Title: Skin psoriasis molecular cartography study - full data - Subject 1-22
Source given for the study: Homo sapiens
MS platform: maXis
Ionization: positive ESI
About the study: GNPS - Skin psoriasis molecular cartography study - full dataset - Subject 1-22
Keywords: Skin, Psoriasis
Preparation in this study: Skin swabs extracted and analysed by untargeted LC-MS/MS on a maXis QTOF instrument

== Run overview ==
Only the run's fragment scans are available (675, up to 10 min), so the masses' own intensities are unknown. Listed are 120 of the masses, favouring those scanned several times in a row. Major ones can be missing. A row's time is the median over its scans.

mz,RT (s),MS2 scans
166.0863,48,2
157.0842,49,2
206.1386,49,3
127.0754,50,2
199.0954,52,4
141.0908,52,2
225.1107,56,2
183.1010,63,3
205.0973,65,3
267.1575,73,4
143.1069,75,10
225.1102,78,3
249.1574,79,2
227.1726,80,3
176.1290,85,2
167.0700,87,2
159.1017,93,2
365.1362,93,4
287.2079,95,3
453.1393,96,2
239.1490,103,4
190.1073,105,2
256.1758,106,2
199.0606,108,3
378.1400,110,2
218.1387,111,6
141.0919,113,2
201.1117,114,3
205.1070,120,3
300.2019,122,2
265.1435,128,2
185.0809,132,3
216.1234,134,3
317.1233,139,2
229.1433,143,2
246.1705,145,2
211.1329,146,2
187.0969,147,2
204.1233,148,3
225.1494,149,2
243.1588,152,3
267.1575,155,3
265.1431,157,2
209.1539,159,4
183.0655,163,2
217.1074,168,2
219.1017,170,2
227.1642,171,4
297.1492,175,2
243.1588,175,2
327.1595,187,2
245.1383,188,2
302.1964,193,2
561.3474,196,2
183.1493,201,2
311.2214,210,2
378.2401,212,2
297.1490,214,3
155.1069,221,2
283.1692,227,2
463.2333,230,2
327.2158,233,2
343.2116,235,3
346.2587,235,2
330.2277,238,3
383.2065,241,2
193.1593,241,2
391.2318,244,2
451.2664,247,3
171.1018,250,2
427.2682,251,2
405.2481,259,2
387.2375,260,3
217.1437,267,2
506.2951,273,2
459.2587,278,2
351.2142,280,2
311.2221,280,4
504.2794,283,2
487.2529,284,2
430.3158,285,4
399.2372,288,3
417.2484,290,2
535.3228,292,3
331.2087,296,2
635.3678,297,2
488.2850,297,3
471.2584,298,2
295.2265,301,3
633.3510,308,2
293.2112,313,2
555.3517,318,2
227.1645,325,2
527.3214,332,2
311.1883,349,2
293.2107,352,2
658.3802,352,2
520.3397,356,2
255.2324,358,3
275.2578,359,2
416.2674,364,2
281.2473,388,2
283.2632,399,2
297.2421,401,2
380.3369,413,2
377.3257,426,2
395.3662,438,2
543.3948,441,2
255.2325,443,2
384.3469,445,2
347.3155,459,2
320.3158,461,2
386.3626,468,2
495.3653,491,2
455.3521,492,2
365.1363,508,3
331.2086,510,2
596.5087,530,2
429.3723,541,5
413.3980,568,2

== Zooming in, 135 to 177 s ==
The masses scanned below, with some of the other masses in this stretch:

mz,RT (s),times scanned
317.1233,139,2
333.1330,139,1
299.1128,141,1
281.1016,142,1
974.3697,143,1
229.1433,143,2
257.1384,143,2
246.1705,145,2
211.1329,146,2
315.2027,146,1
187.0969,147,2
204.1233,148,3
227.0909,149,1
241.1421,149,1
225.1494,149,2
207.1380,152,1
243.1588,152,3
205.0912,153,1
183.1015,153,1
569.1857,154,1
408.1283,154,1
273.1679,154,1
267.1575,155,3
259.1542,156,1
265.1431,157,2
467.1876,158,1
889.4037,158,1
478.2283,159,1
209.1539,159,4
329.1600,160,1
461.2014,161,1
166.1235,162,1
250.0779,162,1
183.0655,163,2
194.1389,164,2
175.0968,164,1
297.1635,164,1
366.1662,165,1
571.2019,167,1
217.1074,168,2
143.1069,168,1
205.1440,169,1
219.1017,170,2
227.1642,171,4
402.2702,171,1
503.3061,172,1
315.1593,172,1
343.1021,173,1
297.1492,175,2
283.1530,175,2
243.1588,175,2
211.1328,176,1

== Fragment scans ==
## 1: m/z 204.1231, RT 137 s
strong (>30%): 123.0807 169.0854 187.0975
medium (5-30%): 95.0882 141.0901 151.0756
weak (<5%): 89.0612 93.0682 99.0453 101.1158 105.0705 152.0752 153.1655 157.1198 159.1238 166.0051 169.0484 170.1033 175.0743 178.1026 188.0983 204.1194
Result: C9H18NO4+; most likely C9H14O4 as [M+NH4]+. No structure assigned.
Ranked candidates for C9H14O4 [M+NH4]+: 5-(2-Methylpropyl)tetrahydro-2-oxo-3-furancarboxylic acid, CC(C)CC1CC(C(=O)O)C(=O)O1, p=12%; 5-Butyltetrahydro-2-oxo-3-furancarboxylic acid, CCCCC1CC(C(=O)O)C(=O)O1, p=5%; 3-(Carboxymethyl)-2,2-dimethylcyclobutanecarboxylic acid, CC1(C)C(CC(=O)O)CC1C(=O)O, p=3%; 4-butyl-5-oxooxolane-2-carboxylic acid, CCCCC1CC(C(=O)O)OC1=O, p=3%; not listed, p=77%
Fragment ions: m/z 187.0975 C9H15O4+; m/z 169.0854 C9H13O3+; m/z 151.0756 C9H11O2+; m/z 123.0807 C8H11O+

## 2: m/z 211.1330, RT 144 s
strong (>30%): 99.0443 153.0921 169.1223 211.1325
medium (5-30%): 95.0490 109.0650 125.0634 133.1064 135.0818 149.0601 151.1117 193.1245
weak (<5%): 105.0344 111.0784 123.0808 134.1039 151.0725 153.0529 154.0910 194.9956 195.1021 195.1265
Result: The ion is C12H19O3+.
Fragment ions: m/z 211.1325 C12H19O3+ precursor; m/z 195.1021 C11H15O3+; m/z 169.1223 C10H17O2+; m/z 153.0921 C9H13O2+; m/z 151.1117 C10H15O+; m/z 149.0601 C9H9O2+; m/z 135.0818 C9H11O+; m/z 123.0808 C8H11O+; m/z 109.0650 C7H9O+; m/z 105.0344 C7H5O+; m/z 99.0443 C5H7O2+; m/z 95.0490 C6H7O+

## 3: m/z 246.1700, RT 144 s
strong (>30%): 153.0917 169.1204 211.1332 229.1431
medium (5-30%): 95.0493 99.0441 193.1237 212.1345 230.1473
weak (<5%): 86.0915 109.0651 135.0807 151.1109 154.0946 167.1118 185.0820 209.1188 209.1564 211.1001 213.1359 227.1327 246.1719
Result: The ion is C12H24NO4+.
Fragment ions: m/z 246.1719 C12H24NO4+ precursor; m/z 229.1431 C12H21O4+; m/z 211.1332 C12H19O3+; m/z 193.1237 C12H17O2+; m/z 153.0917 C9H13O2+; m/z 151.1109 C10H15O+; m/z 99.0441 C5H7O2+; m/z 95.0493 C6H7O+

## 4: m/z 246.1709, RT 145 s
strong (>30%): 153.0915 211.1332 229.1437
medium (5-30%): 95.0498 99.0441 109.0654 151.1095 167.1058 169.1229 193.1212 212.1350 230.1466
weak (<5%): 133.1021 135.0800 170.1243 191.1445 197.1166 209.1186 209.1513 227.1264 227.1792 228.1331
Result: C12H24NO4+; most likely C12H20O4 as [M+NH4]+. No structure assigned.
Fragment ions: m/z 229.1437 C12H21O4+; m/z 211.1332 C12H19O3+; m/z 169.1229 C10H17O2+; m/z 153.0915 C9H13O2+; m/z 135.0800 C9H11O+; m/z 133.1021 C10H13+; m/z 109.0654 C7H9O+; m/z 99.0441 C5H7O2+; m/z 95.0498 C6H7O+

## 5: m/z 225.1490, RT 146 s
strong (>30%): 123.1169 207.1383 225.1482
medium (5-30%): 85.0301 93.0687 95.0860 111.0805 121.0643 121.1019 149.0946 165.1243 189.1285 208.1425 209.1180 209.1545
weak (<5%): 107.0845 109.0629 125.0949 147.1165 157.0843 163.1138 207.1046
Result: The ion is C13H21O3+.
Fragment ions: m/z 225.1482 C13H21O3+ precursor; m/z 209.1180 C12H17O3+; m/z 207.1383 C13H19O2+; m/z 189.1285 C13H17O+; m/z 123.1169 C9H15+; m/z 121.1019 C9H13+; m/z 121.0643 C8H9O+; m/z 111.0805 C7H11O+; m/z 107.0845 C8H11+; m/z 95.0860 C7H11+

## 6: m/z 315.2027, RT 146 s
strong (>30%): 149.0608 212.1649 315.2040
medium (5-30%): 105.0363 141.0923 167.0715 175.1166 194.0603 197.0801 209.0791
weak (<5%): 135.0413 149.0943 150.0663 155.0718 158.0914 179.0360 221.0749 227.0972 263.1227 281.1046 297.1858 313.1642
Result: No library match. Tentative formulas, best first: C14H27N4O4+ 0.75. The first would be C14H26N4O4 as [M+H]+. If C14H27N4O4+: peaks explained: 212.1649 C12H22NO2+, 167.0715 C9H11O3+, 155.0718 C8H11O3+, 149.0608 C9H9O2+, 141.0923 C8H13O2+, 135.0413 C3H7N2O4+.

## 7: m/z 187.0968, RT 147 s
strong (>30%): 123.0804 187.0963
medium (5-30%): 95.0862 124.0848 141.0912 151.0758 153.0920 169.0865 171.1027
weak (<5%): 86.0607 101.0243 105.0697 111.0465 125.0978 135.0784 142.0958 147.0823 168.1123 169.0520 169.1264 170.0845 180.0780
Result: Comes out with scan 1, and the two masses fit one molecule, C9H14O4, as [M+NH4]+ there and [M+H]+ here. That would make the ion C9H15O4+.
Fragment ions: m/z 187.0963 C9H15O4+ precursor; m/z 169.0865 C9H13O3+; m/z 151.0758 C9H11O2+; m/z 141.0912 C8H13O2+; m/z 123.0804 C8H11O+; m/z 105.0697 C8H9+; m/z 101.0243 C4H5O3+; m/z 95.0862 C7H11+

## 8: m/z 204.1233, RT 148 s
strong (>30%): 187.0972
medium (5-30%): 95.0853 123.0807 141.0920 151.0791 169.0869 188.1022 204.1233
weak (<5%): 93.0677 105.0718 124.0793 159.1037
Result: C9H18NO4+; most likely C9H14O4 as [M+NH4]+. No structure assigned.
Ranked candidates for C9H14O4 [M+NH4]+: 5-(2-Methylpropyl)tetrahydro-2-oxo-3-furancarboxylic acid, CC(C)CC1CC(C(=O)O)C(=O)O1, p=12%; 5-Butyltetrahydro-2-oxo-3-furancarboxylic acid, CCCCC1CC(C(=O)O)C(=O)O1, p=5%; 3-(Carboxymethyl)-2,2-dimethylcyclobutanecarboxylic acid, CC1(C)C(CC(=O)O)CC1C(=O)O, p=3%; 4-butyl-5-oxooxolane-2-carboxylic acid, CCCCC1CC(C(=O)O)OC1=O, p=3%; not listed, p=77%
Fragment ions: m/z 204.1233 C9H18NO4+ precursor; m/z 187.0972 C9H15O4+; m/z 169.0869 C9H13O3+; m/z 141.0920 C8H13O2+; m/z 123.0807 C8H11O+; m/z 95.0853 C7H11+

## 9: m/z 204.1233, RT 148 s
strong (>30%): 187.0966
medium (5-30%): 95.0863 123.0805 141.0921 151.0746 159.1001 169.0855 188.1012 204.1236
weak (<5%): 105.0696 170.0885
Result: The ion is C9H18NO4+.
Fragment ions: m/z 204.1236 C9H18NO4+ precursor; m/z 187.0966 C9H15O4+; m/z 169.0855 C9H13O3+; m/z 151.0746 C9H11O2+; m/z 141.0921 C8H13O2+; m/z 123.0805 C8H11O+; m/z 95.0863 C7H11+

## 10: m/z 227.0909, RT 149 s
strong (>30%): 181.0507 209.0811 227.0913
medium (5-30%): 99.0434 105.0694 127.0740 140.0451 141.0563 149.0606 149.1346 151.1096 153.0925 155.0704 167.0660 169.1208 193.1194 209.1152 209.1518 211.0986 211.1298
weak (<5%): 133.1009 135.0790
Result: The ion is C11H15O5+.
Ranked candidates for C11H14O5 [M+H]+: COc1cc(C(=O)CCO)cc(OC)c1O, p=15%; epoxyserinone B, COC1=CC(=O)C2(C)OC23CC(C)OC13O, p=3%; not listed, p=82%
Fragment ions: m/z 227.0913 C11H15O5+ precursor; m/z 209.0811 C11H13O4+; m/z 181.0507 C9H9O4+; m/z 155.0704 C8H11O3+; m/z 153.0925 C9H13O2+; m/z 149.0606 C9H9O2+; m/z 105.0694 C8H9+; m/z 99.0434 C5H7O2+

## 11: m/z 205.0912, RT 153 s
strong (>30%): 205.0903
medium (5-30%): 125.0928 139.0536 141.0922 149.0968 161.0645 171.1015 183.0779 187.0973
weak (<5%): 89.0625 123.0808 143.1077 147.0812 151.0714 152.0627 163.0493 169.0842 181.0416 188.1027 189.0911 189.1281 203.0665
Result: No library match. No formula scored well. Fragments with one fitting formula: 143.1077 C8H15O2+, 141.0922 C8H13O2+.

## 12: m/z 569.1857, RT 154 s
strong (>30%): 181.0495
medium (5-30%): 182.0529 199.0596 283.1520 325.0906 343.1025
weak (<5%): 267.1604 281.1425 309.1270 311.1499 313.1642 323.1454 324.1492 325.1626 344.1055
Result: C26H33O14+; most likely C26H32O14 as [M+H]+. No structure assigned. Class: Tannins.
Fragment ions: m/z 343.1025 C15H19O9+; m/z 325.0906 C15H17O8+; m/z 323.1454 C24H19O+; m/z 267.1604 C15H23O4+; m/z 199.0596 C9H11O5+; m/z 181.0495 C9H9O4+

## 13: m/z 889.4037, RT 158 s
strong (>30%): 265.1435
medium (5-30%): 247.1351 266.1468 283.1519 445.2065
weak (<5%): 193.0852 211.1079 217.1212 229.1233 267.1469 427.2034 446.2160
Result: Best ion formula, uncertain: C42H65O20+.
Fragment ions: m/z 445.2065 C21H33O10+; m/z 265.1435 C15H21O4+; m/z 247.1351 C15H19O3+; m/z 193.0852 C11H13O3+

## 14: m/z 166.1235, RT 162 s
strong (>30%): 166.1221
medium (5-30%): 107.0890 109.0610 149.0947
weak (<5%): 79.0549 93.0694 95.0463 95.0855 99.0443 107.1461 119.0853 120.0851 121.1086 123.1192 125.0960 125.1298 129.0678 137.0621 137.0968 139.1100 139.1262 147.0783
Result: The ion is C10H16NO+.

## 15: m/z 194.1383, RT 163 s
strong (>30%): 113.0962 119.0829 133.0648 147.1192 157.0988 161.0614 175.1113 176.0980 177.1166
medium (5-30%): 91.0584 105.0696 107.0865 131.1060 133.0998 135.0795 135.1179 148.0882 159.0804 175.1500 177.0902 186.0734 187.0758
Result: Best ion formula, uncertain: C8H20NO4+. This ion alone may not settle the call. Some main peaks are unassigned, so the spectrum may be mixed.

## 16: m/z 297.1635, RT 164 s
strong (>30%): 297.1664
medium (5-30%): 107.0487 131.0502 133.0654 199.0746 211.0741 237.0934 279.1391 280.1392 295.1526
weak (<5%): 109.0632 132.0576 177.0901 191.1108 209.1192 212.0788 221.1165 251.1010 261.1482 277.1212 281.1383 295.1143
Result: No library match. No formula scored well. Precursor loses NH3 to 280.1392.

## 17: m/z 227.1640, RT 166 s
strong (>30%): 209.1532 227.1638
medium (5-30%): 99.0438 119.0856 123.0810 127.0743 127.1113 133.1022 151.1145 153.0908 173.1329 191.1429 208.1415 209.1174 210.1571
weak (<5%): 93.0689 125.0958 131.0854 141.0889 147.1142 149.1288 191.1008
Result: The ion is C13H23O3+.
Fragment ions: m/z 227.1638 C13H23O3+ precursor; m/z 209.1532 C13H21O2+; m/z 191.1429 C13H19O+; m/z 173.1329 C13H17+; m/z 153.0908 C9H13O2+; m/z 133.1022 C10H13+; m/z 127.1113 C8H15O+; m/z 123.0810 C8H11O+; m/z 119.0856 C9H11+; m/z 99.0438 C5H7O2+; m/z 93.0689 C7H9+

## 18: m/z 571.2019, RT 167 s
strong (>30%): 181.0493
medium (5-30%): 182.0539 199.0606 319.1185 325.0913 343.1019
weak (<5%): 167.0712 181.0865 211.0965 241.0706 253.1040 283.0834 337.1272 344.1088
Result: C26H35O14+; most likely C26H34O14 as [M+H]+. No structure assigned.
Fragment ions: m/z 343.1019 C15H19O9+; m/z 337.1272 C17H21O7+; m/z 325.0913 C15H17O8+; m/z 319.1185 C17H19O6+; m/z 199.0606 C9H11O5+; m/z 181.0493 C9H9O4+; m/z 167.0712 C9H11O3+

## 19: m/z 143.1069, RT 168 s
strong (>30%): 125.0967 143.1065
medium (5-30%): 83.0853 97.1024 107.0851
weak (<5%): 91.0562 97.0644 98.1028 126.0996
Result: C8H15O2+; most likely C8H14O2 as [M+H]+. No structure assigned. Class: Lactones.
Ranked candidates for C8H14O2 [M+H]+: CCCC1CCCC(=O)O1, p=21%; gamma-Octanolactone, CCCCC1CCC(=O)O1, p=12%; not listed, p=67%
Fragment ions: m/z 143.1065 C8H15O2+ precursor; m/z 125.0967 C8H13O+; m/z 107.0851 C8H11+; m/z 97.1024 C7H13+; m/z 97.0644 C6H9O+; m/z 83.0853 C6H11+

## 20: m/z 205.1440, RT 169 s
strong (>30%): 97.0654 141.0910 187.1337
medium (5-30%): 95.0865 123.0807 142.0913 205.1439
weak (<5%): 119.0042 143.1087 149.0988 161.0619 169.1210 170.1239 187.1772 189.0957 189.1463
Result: C10H21O4+; most likely C10H20O4 as [M+H]+. No structure assigned.
Fragment ions: m/z 205.1439 C10H21O4+ precursor; m/z 187.1337 C10H19O3+; m/z 141.0910 C8H13O2+; m/z 123.0807 C8H11O+; m/z 97.0654 C6H9O+; m/z 95.0865 C7H11+

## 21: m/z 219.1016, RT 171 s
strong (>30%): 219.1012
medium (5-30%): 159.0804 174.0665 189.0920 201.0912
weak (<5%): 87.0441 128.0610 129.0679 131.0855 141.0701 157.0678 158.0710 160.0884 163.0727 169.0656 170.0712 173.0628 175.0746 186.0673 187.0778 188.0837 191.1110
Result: The ion is C13H15O3+.
Fragment ions: m/z 219.1012 C13H15O3+ precursor; m/z 201.0912 C13H13O2+; m/z 189.0920 C12H13O2+; m/z 186.0673 C12H10O2+•; m/z 175.0746 C11H11O2+; m/z 169.0656 C12H9O+; m/z 159.0804 C11H11O+; m/z 141.0701 C11H9+; m/z 131.0855 C10H11+; m/z 87.0441 C4H7O2+

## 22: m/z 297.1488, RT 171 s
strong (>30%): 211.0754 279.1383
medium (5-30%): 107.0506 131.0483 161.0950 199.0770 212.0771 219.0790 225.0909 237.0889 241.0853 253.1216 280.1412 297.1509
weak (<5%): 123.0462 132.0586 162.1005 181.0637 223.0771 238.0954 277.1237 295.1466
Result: The ion is C19H21O3+.
Fragment ions: m/z 279.1383 C19H19O2+; m/z 253.1216 C17H17O2+; m/z 241.0853 C15H13O3+; m/z 225.0909 C15H13O2+; m/z 223.0771 C15H11O2+; m/z 211.0754 C14H11O2+; m/z 199.0770 C13H11O2+; m/z 131.0483 C9H7O+; m/z 107.0506 C7H7O+

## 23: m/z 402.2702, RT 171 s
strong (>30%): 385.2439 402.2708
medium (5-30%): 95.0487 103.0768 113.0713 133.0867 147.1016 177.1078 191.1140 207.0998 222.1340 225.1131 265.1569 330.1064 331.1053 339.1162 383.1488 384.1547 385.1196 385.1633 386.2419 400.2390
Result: The ion is C17H40NO9+. A better scan would help confirm this.
Fragment ions: m/z 402.2708 C17H40NO9+ precursor; m/z 386.2419 C16H36NO9+; m/z 385.2439 C17H37O9+; m/z 147.1016 C7H15O3+; m/z 133.0867 C6H13O3+; m/z 103.0768 C5H11O2+; m/z 95.0487 C6H7O+

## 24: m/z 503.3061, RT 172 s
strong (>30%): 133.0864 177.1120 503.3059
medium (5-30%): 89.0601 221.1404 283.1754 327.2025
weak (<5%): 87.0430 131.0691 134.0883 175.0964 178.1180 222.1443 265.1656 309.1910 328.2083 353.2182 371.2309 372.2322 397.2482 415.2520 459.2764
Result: C22H46O12, [M+H]+: undecaethylene glycol or an isomer (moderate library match). C(COCCOCCOCCOCCOCCO)OCCOCCOCCOCCOCCO. (Organic oxygen compounds / Organooxygen compounds).
Fragment ions: m/z 503.3059 C22H47O12+ precursor; m/z 327.2025 C14H31O8+; m/z 283.1754 C12H27O7+; m/z 265.1656 C12H25O6+; m/z 221.1404 C10H21O5+; m/z 177.1120 C8H17O4+; m/z 175.0964 C8H15O4+; m/z 133.0864 C6H13O3+; m/z 89.0601 C4H9O2+

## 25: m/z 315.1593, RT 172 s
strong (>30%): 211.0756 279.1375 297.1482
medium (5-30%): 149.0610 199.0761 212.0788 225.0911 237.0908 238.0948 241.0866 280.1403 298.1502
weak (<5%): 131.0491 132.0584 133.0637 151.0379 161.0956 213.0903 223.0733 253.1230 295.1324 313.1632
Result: The ion is C19H23O4+.
Fragment ions: m/z 297.1482 C19H21O3+; m/z 279.1375 C19H19O2+; m/z 241.0866 C15H13O3+; m/z 237.0908 C16H13O2+; m/z 225.0911 C15H13O2+; m/z 211.0756 C14H11O2+; m/z 199.0761 C13H11O2+; m/z 149.0610 C9H9O2+; m/z 131.0491 C9H7O+

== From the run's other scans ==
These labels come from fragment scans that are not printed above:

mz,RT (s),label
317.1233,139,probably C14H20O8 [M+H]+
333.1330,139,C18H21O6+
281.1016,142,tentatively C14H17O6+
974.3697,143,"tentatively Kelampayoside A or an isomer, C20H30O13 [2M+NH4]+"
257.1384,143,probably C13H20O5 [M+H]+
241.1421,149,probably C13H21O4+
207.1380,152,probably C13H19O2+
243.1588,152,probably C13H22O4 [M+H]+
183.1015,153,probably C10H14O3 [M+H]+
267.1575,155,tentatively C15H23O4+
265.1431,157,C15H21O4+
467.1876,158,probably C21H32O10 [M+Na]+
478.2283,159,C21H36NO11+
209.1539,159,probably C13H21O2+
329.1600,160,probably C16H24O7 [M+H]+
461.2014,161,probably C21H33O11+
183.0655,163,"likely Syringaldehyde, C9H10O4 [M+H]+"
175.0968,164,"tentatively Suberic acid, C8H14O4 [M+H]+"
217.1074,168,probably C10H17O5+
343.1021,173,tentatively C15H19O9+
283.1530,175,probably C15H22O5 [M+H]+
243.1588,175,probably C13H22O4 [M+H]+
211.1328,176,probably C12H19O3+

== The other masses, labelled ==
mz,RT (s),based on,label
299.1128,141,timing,probably [M+H-H2O]+ of the molecule that gives 317.1233 (C14H20O8)
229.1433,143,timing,probably [M+H]+ of the molecule that gives 246.1705 (C12H20O4)
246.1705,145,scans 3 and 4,probably C12H20O4 [M+NH4]+
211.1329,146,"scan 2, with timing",probably [M+H-H2O]+ of the molecule that gives 246.1705 (C12H20O4)
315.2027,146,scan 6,no label
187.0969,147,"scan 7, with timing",probably [M+H]+ of the molecule that gives 204.1233 (C9H14O4)
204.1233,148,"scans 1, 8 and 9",probably C9H14O4 [M+NH4]+
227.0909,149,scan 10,C11H15O5+
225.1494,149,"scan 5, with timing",probably [M+H-H2O]+ of the molecule that gives 243.1588 (C13H22O4)
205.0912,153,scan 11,no label
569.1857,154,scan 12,probably C26H32O14 [M+H]+
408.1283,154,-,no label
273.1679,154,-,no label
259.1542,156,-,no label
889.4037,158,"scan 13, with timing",probably [2M+H]+ of the molecule that gives 467.1876 (C21H32O10)
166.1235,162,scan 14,probably C10H16NO+
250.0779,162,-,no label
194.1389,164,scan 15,tentatively C8H20NO4+ (the spectrum may be mixed)
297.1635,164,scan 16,no label
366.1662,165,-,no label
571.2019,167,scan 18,probably C26H34O14 [M+H]+
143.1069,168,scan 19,probably C8H14O2 [M+H]+
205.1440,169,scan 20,probably C10H20O4 [M+H]+
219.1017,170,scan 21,C13H15O3+
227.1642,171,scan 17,C13H23O3+
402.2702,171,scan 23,probably C17H40NO9+
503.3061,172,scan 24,"tentatively undecaethylene glycol or an isomer, C22H46O12 [M+H]+, usually a lab contaminant"
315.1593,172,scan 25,C19H23O4+
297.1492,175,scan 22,C19H21O3+

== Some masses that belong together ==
- At 139 s, 2 masses probably come from one molecule, C14H20O8: 317.1233 [M+H]+ and 299.1128 [M+H-H2O]+.
- At 145 s, 3 masses probably come from one molecule, C12H20O4: 246.1705 [M+NH4]+, 229.1433 [M+H]+ and 211.1329 [M+H-H2O]+.
- At 148 s, 2 masses probably come from one molecule, C9H14O4: 204.1233 [M+NH4]+ and 187.0969 [M+H]+.
- At 152 s, 2 masses probably come from one molecule, C13H22O4: 243.1588 [M+H]+ and 225.1494 [M+H-H2O]+.
- At 158 s, 2 masses probably come from one molecule, C21H32O10: 467.1876 [M+Na]+ and 889.4037 [2M+H]+.